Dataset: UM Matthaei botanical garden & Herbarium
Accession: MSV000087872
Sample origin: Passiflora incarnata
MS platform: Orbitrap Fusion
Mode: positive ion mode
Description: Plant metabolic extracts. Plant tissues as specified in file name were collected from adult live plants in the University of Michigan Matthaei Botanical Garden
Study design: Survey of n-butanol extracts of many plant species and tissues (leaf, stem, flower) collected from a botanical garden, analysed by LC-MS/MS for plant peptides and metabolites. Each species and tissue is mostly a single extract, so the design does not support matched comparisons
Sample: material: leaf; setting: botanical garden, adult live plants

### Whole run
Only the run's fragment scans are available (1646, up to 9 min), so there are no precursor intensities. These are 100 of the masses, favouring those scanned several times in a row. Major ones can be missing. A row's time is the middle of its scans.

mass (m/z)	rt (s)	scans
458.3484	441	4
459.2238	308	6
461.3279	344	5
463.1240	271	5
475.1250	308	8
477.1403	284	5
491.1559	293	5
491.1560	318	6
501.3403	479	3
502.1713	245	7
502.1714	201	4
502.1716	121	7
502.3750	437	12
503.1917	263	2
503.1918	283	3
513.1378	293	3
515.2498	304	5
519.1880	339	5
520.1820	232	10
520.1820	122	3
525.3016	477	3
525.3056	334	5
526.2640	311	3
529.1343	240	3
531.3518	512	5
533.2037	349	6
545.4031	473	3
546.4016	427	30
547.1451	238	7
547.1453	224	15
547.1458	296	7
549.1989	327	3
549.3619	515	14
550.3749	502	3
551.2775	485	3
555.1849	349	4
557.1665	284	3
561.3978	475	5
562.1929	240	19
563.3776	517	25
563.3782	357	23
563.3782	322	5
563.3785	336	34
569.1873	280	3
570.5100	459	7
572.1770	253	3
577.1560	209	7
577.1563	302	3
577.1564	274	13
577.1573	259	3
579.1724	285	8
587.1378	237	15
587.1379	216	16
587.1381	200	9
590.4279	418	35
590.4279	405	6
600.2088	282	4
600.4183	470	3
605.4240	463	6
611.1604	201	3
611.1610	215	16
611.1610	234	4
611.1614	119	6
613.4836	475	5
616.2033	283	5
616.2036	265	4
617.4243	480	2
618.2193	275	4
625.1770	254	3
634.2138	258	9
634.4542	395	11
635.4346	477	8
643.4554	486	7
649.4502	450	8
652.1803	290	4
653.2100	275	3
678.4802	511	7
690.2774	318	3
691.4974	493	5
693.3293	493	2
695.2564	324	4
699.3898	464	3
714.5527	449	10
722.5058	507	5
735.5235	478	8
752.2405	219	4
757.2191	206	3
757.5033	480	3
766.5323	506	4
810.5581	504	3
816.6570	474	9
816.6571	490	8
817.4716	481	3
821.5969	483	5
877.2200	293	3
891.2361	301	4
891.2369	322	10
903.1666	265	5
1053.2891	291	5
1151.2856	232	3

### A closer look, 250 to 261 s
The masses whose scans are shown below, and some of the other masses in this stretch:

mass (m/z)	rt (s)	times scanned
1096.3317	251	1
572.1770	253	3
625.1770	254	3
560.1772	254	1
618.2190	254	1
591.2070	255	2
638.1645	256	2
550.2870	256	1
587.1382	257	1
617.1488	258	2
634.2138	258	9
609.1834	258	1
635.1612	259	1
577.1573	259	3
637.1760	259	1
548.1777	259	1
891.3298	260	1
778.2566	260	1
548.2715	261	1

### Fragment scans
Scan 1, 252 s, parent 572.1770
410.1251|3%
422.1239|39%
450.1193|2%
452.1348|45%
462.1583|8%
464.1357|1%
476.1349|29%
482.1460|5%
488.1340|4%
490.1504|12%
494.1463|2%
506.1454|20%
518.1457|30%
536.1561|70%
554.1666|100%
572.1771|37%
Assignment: Tentative composition C28H30NO12+. Estimated probability 0.59.
Peak assignments: 572.1771: C28H30NO12+ (precursor); 554.1666: C28H28NO11+ (loss of H2O); 536.1561: C28H26NO10+ (loss of 2 H2O); 518.1457: C28H24NO9+ (loss of 3 H2O); 506.1454: C27H24NO9+; 490.1504: C27H24NO8+; 488.1340: C27H22NO8+; 482.1460: C25H24NO9+ (loss of C3H6O3); 476.1349: C26H22NO8+; 452.1348: C24H22NO8+; 422.1239: C23H20NO7+

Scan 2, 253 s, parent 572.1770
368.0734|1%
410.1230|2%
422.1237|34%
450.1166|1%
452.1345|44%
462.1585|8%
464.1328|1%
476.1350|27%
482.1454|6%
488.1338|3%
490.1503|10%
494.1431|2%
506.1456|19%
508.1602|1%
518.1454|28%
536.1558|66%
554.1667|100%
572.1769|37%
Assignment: Tentative composition C28H30NO12+. Estimated probability 0.59.
Peak assignments: 572.1769: C28H30NO12+ (precursor); 554.1667: C28H28NO11+ (loss of H2O); 536.1558: C28H26NO10+ (loss of 2 H2O); 518.1454: C28H24NO9+ (loss of 3 H2O); 506.1456: C27H24NO9+; 490.1503: C27H24NO8+; 482.1454: C25H24NO9+ (loss of C3H6O3); 476.1350: C26H22NO8+; 452.1345: C24H22NO8+; 422.1237: C23H20NO7+

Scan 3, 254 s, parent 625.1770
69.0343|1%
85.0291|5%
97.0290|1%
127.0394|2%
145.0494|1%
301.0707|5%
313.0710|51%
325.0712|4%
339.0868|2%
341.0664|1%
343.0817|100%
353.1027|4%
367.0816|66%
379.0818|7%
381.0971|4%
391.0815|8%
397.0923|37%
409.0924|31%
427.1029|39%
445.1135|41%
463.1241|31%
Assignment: Composition C28H33O16+; not identified further. Estimated probability 1.00.
Peak assignments: 463.1241: C22H23O11+; 445.1135: C22H21O10+; 427.1029: C22H19O9+; 397.0923: C21H17O8+; 381.0971: C21H17O7+; 367.0816: C20H15O7+; 353.1027: C20H17O6+; 343.0817: C18H15O7+; 325.0712: C18H13O6+; 313.0710: C17H13O6+; 301.0707: C16H13O6+; 85.0291: C4H5O2+

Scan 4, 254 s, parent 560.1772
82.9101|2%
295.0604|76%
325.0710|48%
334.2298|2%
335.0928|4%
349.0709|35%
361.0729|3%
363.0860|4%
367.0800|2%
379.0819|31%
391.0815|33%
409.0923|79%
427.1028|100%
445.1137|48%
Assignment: Tentative composition C27H30NO12+. Estimated probability 0.86.
Peak assignments: 445.1137: C22H21O10+; 427.1028: C22H19O9+; 409.0923: C22H17O8+; 379.0819: C21H15O7+; 349.0709: C20H13O6+; 325.0710: C18H13O6+; 295.0604: C17H11O5+

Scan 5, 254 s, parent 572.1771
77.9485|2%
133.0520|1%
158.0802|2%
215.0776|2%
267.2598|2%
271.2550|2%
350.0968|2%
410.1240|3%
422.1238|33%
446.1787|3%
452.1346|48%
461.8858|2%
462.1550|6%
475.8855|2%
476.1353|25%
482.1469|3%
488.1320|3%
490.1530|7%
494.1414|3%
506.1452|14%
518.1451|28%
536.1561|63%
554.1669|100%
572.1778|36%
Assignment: Tentative composition C28H30NO12+. Estimated probability 0.59.
Peak assignments: 572.1778: C28H30NO12+ (precursor); 554.1669: C28H28NO11+ (loss of H2O); 536.1561: C28H26NO10+ (loss of 2 H2O); 518.1451: C28H24NO9+ (loss of 3 H2O); 506.1452: C27H24NO9+; 476.1353: C26H22NO8+; 462.1550: C26H24NO7+; 452.1346: C24H22NO8+; 422.1238: C23H20NO7+

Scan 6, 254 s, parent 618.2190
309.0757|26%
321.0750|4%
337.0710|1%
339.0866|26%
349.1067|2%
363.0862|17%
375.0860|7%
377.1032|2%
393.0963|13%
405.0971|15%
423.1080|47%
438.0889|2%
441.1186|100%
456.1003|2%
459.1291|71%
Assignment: Composition C30H36NO13+; not identified further. Estimated probability 0.90.
Peak assignments: 459.1291: C23H23O10+; 441.1186: C23H21O9+; 423.1080: C23H19O8+; 393.0963: C22H17O7+; 363.0862: C21H15O6+; 339.0866: C19H15O6+; 309.0757: C18H13O5+

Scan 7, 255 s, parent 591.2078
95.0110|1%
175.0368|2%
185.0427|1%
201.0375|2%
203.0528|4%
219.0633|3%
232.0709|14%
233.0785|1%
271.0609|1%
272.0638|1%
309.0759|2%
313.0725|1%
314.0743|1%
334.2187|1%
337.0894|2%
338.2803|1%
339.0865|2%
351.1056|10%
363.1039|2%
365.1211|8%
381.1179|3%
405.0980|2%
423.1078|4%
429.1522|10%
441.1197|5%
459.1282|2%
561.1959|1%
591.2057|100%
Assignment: Tentatively Citrusin B, COc1cc(C(O)C(CO)Oc2c(OC)cc(C=CCO)cc2OC)ccc1OC1OC(CO)C(O)C(O)C1O or a related isomer (C27H36O13, [M+Na]+). Estimated probability 0.57.
Peak assignments: 591.2057: C27H36NaO13+ (precursor); 561.1959: C26H34NaO12+ (loss of CH2O); 459.1282: C21H24NaO10+; 429.1522: C21H26NaO8+; 365.1211: C16H22NaO8+; 363.1039: C16H20NaO8+; 351.1056: C15H20NaO8+; 337.0894: C14H18NaO8+; 313.0725: C17H13O6+; 309.0759: C18H13O5+; 271.0609: C15H11O5+; 233.0785: C11H14NaO4+; 232.0709: C11H13NaO4+•; 219.0633: C10H12NaO4+; 203.0528: C6H12NaO6+; 201.0375: C6H10NaO6+; 185.0427: C6H10NaO5+; 175.0368: C8H8NaO3+; 95.0110: C3H4NaO2+

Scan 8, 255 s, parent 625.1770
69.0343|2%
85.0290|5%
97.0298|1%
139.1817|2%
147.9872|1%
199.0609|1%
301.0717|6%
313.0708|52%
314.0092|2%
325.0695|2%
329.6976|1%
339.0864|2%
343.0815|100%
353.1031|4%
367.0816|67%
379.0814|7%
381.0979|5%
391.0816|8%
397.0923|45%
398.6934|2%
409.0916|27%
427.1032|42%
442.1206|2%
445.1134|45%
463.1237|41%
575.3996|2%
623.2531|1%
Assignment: Composition C28H33O16+; not identified further. Estimated probability 1.00. Class: Flavonoids.
Peak assignments: 463.1237: C22H23O11+; 445.1134: C22H21O10+; 427.1032: C22H19O9+; 397.0923: C21H17O8+; 381.0979: C21H17O7+; 367.0816: C20H15O7+; 343.0815: C18H15O7+; 313.0708: C17H13O6+; 301.0717: C16H13O6+; 85.0290: C4H5O2+

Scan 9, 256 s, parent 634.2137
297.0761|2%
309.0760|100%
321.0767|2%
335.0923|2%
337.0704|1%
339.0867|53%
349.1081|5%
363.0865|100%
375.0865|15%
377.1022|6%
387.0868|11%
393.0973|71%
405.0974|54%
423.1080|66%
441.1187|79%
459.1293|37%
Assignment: Tentative composition C30H36NO14+. This scan alone may not settle the call. Estimated probability 0.79.
Peak assignments: 459.1293: C23H23O10+; 441.1187: C23H21O9+; 423.1080: C23H19O8+; 393.0973: C22H17O7+; 377.1022: C22H17O6+; 363.0865: C21H15O6+; 349.1081: C21H17O5+; 339.0867: C19H15O6+; 309.0760: C18H13O5+

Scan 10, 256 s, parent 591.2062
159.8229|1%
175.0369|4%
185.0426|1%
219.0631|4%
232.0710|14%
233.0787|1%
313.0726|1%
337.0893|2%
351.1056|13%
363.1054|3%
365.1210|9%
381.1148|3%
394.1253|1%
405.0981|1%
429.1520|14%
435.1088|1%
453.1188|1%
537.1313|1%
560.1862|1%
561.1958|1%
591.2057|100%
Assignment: Tentatively Citrusin B, COc1cc(C(O)C(CO)Oc2c(OC)cc(C=CCO)cc2OC)ccc1OC1OC(CO)C(O)C(O)C1O or a related isomer (C27H36O13, [M+Na]+). Estimated probability 0.61. Class: Lignan glycosides.
Peak assignments: 591.2057: C27H36NaO13+ (precursor); 561.1958: C26H34NaO12+ (loss of CH2O); 453.1188: C24H21O9+; 435.1088: C24H19O8+; 429.1520: C21H26NaO8+; 381.1148: C16H22NaO9+; 365.1210: C16H22NaO8+; 363.1054: C16H20NaO8+; 351.1056: C15H20NaO8+; 337.0893: C14H18NaO8+; 233.0787: C11H14NaO4+; 232.0710: C11H13NaO4+•; 219.0631: C10H12NaO4+; 185.0426: C6H10NaO5+; 175.0369: C8H8NaO3+

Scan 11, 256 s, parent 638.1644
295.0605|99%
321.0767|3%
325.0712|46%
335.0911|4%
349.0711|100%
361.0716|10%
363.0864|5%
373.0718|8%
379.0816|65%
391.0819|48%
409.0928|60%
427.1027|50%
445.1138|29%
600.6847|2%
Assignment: Formula candidates: C35H28NO11+ 0.28. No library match.

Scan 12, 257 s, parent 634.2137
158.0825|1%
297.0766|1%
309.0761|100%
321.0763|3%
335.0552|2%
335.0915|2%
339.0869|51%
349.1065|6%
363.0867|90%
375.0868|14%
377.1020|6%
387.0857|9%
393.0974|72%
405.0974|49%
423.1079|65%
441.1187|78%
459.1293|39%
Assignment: Tentative composition C30H36NO14+. This scan alone may not settle the call. Estimated probability 0.79.
Peak assignments: 459.1293: C23H23O10+; 441.1187: C23H21O9+; 423.1079: C23H19O8+; 393.0974: C22H17O7+; 377.1020: C22H17O6+; 363.0867: C21H15O6+; 349.1065: C21H17O5+; 339.0869: C19H15O6+; 309.0761: C18H13O5+

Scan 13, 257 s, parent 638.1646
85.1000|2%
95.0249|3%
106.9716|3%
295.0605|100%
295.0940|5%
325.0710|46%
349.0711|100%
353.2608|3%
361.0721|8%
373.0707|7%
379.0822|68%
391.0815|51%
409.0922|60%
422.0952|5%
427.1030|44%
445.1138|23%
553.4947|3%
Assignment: Formula candidates: C35H28NO11+ 0.30; C27H32N3O13S+ 0.10. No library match.

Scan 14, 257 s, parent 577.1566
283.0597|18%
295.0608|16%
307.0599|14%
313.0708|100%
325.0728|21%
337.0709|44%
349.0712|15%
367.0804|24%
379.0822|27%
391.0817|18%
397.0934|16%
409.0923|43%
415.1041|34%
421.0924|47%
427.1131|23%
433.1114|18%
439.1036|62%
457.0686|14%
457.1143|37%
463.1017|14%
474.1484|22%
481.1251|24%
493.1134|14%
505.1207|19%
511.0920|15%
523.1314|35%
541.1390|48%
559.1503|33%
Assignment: Composition C27H29O14+; not identified further. Estimated probability 1.00.
Peak assignments: 493.1134: C26H21O10+; 463.1017: C25H19O9+; 457.1143: C23H21O10+; 439.1036: C23H19O9+; 433.1114: C21H21O10+; 415.1041: C21H19O9+; 409.0923: C22H17O8+; 397.0934: C21H17O8+; 379.0822: C21H15O7+; 367.0804: C20H15O7+; 349.0712: C20H13O6+; 337.0709: C19H13O6+; 313.0708: C17H13O6+; 307.0599: C18H11O5+; 295.0608: C17H11O5+; 283.0597: C16H11O5+

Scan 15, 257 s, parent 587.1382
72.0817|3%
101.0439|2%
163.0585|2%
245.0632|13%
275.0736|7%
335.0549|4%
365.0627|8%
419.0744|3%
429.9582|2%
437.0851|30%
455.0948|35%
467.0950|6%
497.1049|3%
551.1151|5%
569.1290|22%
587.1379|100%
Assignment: Likely Isovitexin 2''-O-arabinoside, O=c1cc(-c2ccc(O)cc2)oc2cc(O)c(C3OC(CO)C(O)C(O)C3OC3OCC(O)C(O)C3O)c(O)c12 or a close isomer (C26H28O14, [M+Na]+). Estimated probability 0.80.
Peak assignments: 587.1379: C26H28NaO14+ (precursor); 569.1290: C26H26NaO13+ (loss of H2O); 497.1049: C23H22NaO11+ (loss of C3H6O3); 467.0950: C22H20NaO10+; 455.0948: C21H20NaO10+; 365.0627: C18H14NaO7+; 335.0549: C19H11O6+; 275.0736: C9H16NaO8+; 245.0632: C8H14NaO7+
Candidates for C26H28O14 [M+Na]+, with the chance of each: Isovitexin 2''-O-arabinoside, O=c1cc(-c2ccc(O)cc2)oc2cc(O)c(C3OC(CO)C(O)C(O)C3OC3OCC(O)C(O)C3O)c(O)c12 (6%); O=c1cc(-c2ccc(O)cc2)oc2c(C3OC(CO)C(O)C(O)C3OC3OC(CO)C(O)C3O)c(O)cc(O)c12 (5%); none of these (89%)

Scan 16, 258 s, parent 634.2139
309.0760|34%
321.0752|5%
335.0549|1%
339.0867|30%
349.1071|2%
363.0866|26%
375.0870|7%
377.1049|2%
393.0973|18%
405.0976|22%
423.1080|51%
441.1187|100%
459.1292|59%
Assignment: Tentative composition C30H36NO14+. This scan alone may not settle the call. Estimated probability 0.80.
Peak assignments: 459.1292: C23H23O10+; 441.1187: C23H21O9+; 423.1080: C23H19O8+; 393.0973: C22H17O7+; 363.0866: C21H15O6+; 339.0867: C19H15O6+; 321.0752: C19H13O5+; 309.0760: C18H13O5+

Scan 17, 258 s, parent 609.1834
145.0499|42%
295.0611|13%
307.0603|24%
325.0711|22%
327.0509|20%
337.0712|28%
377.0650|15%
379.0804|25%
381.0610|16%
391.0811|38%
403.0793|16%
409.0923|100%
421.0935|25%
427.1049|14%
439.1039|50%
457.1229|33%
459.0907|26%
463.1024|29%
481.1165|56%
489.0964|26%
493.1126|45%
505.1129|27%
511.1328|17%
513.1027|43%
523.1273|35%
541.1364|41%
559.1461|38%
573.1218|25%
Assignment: Likely formula C28H32O15 ([M+H]+, ion C28H33O15+).

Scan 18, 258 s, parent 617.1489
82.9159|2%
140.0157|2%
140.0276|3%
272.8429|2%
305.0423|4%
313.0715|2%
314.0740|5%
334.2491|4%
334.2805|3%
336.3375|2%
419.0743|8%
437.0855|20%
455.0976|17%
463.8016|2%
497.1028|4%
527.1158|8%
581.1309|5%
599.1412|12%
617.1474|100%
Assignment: Likely formula C27H30O15 ([M+Na]+, ion C27H30NaO15+). Estimated probability 0.93. Class: Flavonoids. This scan alone may not settle the call.
Peak assignments: 617.1474: C27H30NaO15+ (precursor); 527.1158: C24H24NaO12+ (loss of C3H6O3); 437.0855: C21H18NaO9+; 419.0743: C21H16NaO8+; 313.0715: C17H13O6+; 305.0423: C16H10NaO5+

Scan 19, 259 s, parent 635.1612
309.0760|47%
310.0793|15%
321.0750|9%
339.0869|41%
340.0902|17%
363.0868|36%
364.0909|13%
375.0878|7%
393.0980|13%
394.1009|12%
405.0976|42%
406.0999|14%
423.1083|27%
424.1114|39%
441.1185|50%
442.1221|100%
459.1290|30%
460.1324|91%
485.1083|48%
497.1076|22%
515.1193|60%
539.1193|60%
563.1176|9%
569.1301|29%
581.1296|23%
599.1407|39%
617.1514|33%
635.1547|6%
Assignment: Tentative composition C29H31O16+. Estimated probability 0.50.
Peak assignments: 635.1547: C29H31O16+ (precursor); 617.1514: C29H29O15+ (loss of H2O); 599.1407: C29H27O14+ (loss of 2 H2O); 581.1296: C29H25O13+ (loss of 3 H2O); 569.1301: C28H25O13+; 563.1176: C29H23O12+; 539.1193: C27H23O12+; 515.1193: C25H23O12+; 497.1076: C25H21O11+; 485.1083: C24H21O11+; 459.1290: C23H23O10+; 441.1185: C23H21O9+; 423.1083: C23H19O8+; 405.0976: C23H17O7+; 393.0980: C22H17O7+; 375.0878: C22H15O6+; 363.0868: C21H15O6+; 339.0869: C19H15O6+; 321.0750: C19H13O5+; 309.0760: C18H13O5+

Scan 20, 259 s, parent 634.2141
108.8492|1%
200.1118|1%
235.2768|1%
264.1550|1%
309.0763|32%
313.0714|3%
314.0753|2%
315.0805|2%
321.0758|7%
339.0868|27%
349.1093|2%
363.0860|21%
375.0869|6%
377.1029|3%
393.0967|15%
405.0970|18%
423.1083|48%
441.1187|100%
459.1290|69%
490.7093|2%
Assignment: Tentative composition C30H36NO14+. This scan alone may not settle the call. Estimated probability 0.79.
Peak assignments: 459.1290: C23H23O10+; 441.1187: C23H21O9+; 423.1083: C23H19O8+; 393.0967: C22H17O7+; 363.0860: C21H15O6+; 339.0868: C19H15O6+; 321.0758: C19H13O5+; 309.0763: C18H13O5+

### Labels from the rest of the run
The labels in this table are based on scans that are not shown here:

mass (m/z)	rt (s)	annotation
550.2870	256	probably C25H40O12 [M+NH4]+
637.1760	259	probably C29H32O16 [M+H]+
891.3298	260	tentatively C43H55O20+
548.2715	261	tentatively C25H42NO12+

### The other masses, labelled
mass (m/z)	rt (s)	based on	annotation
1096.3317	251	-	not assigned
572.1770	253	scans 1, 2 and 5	tentatively C28H30NO12+
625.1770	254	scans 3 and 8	C28H33O16+
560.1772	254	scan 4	tentatively C27H30NO12+
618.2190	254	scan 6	C30H36NO13+
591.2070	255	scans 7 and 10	tentatively Citrusin B or an isomer, C27H36O13 [M+Na]+
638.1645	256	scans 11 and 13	not assigned
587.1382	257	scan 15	likely Isovitexin 2''-O-arabinoside or an isomer, C26H28O14 [M+Na]+
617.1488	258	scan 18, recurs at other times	probably C27H30O15 [M+Na]+ (perhaps background, or a peak's tail)
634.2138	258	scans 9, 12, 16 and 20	tentatively C30H36NO14+
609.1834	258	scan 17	probably C28H32O15 [M+H]+
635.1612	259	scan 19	tentatively C29H31O16+
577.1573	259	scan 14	C27H29O14+
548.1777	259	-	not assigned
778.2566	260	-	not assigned